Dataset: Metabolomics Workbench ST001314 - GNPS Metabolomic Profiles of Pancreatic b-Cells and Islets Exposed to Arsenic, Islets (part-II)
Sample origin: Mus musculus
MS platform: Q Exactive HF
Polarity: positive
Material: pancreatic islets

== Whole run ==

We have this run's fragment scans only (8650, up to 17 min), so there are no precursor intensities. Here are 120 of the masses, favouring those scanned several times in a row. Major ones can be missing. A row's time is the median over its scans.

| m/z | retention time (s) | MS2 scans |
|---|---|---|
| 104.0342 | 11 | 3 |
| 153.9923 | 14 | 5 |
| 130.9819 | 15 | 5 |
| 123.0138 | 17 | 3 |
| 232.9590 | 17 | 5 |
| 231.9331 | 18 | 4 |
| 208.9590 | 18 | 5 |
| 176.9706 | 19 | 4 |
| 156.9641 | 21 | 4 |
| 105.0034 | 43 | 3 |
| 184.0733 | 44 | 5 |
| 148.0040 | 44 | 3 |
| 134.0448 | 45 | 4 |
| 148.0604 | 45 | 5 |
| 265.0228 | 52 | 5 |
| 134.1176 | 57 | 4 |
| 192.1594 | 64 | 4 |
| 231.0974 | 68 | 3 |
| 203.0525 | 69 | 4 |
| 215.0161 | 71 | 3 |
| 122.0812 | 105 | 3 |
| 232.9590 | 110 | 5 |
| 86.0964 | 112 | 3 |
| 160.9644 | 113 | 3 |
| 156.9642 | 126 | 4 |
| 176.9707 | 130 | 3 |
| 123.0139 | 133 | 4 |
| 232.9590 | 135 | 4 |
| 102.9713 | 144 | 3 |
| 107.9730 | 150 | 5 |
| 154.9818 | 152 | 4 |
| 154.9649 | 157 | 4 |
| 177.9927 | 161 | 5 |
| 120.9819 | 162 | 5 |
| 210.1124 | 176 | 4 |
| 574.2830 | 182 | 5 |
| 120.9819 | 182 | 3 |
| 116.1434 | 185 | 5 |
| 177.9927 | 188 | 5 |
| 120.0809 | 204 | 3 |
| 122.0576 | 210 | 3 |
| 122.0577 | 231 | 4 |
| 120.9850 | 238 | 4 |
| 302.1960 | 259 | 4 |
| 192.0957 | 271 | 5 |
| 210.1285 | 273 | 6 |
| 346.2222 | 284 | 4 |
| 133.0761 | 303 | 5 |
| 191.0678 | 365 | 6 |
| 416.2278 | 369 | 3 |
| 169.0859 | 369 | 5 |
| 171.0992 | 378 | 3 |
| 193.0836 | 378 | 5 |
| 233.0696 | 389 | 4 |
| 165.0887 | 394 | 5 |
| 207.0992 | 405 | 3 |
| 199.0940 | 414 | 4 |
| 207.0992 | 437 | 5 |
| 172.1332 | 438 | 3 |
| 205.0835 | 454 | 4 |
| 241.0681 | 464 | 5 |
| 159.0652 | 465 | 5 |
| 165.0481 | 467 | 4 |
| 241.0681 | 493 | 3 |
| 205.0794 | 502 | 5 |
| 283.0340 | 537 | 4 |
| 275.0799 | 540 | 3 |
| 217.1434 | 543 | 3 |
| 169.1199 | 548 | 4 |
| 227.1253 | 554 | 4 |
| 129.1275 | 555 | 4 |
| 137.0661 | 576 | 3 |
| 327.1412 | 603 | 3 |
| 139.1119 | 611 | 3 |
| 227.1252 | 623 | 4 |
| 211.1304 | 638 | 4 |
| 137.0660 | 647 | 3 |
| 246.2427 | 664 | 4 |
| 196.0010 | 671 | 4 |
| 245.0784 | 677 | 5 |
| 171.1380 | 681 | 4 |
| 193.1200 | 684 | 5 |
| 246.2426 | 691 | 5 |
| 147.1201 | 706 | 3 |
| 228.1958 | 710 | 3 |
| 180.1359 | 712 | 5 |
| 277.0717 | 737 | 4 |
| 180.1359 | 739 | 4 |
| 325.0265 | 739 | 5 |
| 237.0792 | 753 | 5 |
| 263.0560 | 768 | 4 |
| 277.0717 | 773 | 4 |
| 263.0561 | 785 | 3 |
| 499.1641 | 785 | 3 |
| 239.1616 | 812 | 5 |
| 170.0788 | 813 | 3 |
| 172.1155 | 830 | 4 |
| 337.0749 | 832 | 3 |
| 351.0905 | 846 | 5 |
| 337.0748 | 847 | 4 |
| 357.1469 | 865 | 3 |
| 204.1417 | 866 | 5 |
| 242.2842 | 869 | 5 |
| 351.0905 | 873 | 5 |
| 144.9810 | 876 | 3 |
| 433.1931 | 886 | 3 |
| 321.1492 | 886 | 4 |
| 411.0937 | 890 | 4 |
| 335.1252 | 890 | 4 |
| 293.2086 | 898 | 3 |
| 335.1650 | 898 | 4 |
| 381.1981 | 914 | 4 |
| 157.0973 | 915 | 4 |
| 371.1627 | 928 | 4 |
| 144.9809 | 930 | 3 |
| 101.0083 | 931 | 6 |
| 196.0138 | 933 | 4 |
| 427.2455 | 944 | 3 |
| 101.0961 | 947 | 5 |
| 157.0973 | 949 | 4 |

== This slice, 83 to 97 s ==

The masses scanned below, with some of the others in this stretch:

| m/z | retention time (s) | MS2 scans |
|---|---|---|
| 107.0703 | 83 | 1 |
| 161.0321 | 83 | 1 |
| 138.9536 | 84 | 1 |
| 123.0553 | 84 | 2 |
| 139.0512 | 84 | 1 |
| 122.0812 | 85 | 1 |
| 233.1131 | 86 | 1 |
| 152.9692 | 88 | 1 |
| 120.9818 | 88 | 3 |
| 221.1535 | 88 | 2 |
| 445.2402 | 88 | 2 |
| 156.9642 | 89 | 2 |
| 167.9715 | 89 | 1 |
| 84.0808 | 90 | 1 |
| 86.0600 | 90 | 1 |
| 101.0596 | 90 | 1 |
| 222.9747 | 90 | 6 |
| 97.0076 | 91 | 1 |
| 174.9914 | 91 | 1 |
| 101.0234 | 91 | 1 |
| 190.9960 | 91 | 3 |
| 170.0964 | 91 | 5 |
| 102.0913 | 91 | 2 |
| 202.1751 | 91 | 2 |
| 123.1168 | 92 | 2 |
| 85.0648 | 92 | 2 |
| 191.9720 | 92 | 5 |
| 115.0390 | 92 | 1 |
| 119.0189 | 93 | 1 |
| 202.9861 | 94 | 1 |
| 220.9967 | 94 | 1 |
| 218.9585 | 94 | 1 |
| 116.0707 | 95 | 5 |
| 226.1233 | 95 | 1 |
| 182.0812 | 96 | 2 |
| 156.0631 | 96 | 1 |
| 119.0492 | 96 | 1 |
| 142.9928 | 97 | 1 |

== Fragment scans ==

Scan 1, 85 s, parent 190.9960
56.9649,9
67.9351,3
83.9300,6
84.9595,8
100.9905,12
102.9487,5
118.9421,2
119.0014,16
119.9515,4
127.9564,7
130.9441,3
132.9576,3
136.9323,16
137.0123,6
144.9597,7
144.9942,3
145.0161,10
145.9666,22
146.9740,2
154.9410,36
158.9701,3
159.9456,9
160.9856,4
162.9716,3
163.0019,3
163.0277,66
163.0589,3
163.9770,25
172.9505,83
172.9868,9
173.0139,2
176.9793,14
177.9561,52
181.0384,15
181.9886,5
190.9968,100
Likely inorganic or metal-containing ion. This scan alone may not settle the call. (p = 0.78)

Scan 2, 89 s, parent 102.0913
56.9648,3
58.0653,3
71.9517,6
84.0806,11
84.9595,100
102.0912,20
Best ion formula, uncertain: C5H12NO+. Some main peaks are unassigned, so the spectrum may be mixed.

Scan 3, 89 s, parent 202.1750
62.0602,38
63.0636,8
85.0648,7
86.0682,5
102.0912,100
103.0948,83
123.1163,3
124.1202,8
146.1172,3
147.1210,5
No formula scored well. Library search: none.

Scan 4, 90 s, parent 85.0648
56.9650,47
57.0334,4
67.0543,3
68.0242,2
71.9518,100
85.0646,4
Best ion formula, uncertain: C5H9O+. This scan alone may not settle the call.

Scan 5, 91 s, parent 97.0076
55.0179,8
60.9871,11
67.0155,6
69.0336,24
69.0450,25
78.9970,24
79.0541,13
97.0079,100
Mass differences fit H2O to 78.9970, 2 H2O to 60.9871. No formula scored well. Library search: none.

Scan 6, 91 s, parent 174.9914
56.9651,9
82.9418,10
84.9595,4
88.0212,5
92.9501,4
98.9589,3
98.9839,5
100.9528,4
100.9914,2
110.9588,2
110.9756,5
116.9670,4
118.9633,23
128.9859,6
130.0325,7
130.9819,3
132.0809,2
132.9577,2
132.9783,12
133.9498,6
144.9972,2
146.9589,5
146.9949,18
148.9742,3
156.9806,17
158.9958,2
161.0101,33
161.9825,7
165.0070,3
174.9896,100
Likely inorganic or metal-containing ion. (p = 0.80)

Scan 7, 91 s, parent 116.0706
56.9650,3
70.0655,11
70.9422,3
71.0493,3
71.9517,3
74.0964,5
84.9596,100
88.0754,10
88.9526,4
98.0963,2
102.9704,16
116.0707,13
C5H10NO2+; most likely C5H9NO2 as [M+H]+. No structure assigned. Some main peaks are unassigned, so the spectrum may be mixed.

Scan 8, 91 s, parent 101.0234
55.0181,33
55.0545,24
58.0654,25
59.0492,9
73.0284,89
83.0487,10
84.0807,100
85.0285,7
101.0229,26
Mass differences fit CO to 73.0284, CH2O2 to 55.0181. No formula scored well. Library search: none.

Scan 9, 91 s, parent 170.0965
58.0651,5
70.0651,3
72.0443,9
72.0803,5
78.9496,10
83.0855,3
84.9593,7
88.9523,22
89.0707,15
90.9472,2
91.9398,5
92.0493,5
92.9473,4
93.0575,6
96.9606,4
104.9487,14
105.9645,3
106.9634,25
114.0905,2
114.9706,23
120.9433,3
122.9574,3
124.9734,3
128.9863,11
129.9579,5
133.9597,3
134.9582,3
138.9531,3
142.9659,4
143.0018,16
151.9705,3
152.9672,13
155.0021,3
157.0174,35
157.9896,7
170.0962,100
Best ion formula, uncertain: C12H12N+. Some main peaks are unassigned, so the spectrum may be mixed.

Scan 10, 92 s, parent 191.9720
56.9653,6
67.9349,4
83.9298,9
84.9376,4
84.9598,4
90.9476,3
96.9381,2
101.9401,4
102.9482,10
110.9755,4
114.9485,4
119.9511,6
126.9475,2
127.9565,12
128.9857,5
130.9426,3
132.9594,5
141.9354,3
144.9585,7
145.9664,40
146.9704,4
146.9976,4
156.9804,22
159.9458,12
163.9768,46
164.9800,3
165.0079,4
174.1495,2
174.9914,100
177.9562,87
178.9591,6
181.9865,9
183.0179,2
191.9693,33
Likely inorganic or metal-containing ion. (p = 0.80)

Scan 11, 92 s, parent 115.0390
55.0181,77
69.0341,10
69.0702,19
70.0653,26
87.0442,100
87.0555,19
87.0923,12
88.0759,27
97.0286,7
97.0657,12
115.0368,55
Mass differences fit CO to 87.0442, CH2O2 to 69.0341, C2H4O2 to 55.0181. No formula scored well. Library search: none.

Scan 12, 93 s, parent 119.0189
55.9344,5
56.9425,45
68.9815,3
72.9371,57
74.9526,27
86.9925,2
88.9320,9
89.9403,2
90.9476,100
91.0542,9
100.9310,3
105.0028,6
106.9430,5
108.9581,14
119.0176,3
Likely inorganic or metal-containing ion. (p = 0.80)

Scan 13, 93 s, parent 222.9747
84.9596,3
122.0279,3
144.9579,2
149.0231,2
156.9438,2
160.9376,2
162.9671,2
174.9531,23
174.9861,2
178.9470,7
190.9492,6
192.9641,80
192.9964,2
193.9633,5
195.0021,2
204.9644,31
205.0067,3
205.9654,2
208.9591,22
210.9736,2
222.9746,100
Likely inorganic or metal-containing ion. (p = 0.80)

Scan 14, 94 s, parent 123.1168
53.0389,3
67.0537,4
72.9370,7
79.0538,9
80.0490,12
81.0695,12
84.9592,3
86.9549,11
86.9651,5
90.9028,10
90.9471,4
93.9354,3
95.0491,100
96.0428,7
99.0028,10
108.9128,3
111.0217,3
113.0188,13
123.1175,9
Best ion formula, uncertain: C9H15+.

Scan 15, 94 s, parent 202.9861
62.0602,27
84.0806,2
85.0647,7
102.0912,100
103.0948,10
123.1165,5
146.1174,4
No formula scored well. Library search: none.

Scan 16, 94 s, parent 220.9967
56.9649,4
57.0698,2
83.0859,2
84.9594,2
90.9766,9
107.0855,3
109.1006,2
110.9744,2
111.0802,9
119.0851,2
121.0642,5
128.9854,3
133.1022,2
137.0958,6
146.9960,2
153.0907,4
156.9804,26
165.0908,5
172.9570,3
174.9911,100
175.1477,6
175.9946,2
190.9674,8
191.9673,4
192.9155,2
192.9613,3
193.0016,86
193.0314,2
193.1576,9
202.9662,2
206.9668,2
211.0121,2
Mass differences fit CO to 193.0016, CH2O2 to 174.9911, CH2O2 + H2O to 156.9804. No formula scored well. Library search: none.

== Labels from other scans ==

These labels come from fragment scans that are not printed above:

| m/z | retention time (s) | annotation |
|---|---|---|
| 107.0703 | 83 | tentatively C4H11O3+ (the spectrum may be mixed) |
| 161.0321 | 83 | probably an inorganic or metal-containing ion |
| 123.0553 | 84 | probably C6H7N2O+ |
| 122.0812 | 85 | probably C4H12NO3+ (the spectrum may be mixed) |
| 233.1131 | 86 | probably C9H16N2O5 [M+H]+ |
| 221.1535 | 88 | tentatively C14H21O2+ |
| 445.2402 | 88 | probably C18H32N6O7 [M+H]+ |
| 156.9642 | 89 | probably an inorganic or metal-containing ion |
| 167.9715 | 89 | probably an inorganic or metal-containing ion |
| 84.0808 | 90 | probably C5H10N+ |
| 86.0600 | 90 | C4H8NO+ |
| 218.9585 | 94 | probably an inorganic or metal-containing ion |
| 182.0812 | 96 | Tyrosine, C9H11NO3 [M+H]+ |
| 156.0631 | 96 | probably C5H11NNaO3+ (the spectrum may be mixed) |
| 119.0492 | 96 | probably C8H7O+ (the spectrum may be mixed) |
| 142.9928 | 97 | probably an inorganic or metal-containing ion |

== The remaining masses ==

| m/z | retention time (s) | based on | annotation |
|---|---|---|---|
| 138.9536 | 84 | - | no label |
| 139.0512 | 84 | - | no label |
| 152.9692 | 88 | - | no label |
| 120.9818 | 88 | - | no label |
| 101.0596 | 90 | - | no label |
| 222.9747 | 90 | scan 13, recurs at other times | probably an inorganic or metal-containing ion (perhaps background, or a peak's tail) |
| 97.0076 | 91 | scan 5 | no label |
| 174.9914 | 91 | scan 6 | probably an inorganic or metal-containing ion |
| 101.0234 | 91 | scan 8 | no label |
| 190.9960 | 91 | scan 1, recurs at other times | probably an inorganic or metal-containing ion (perhaps background, or a peak's tail) |
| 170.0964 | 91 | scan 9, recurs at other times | tentatively C12H12N+ (the spectrum may be mixed) (perhaps background, or a peak's tail) |
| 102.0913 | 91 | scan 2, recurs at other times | tentatively C5H12NO+ (the spectrum may be mixed) (perhaps background, or a peak's tail) |
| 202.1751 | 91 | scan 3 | no label |
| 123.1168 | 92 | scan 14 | tentatively C9H15+ |
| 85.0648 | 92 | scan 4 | tentatively C5H9O+ |
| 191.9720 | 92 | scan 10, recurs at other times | probably an inorganic or metal-containing ion (perhaps background, or a peak's tail) |
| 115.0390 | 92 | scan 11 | no label |
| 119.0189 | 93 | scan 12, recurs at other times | probably an inorganic or metal-containing ion (perhaps background, or a peak's tail) |
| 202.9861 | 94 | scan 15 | no label |
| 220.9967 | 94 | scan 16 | no label |
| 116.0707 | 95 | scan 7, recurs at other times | probably C5H9NO2 [M+H]+ (the spectrum may be mixed) (perhaps background, or a peak's tail) |
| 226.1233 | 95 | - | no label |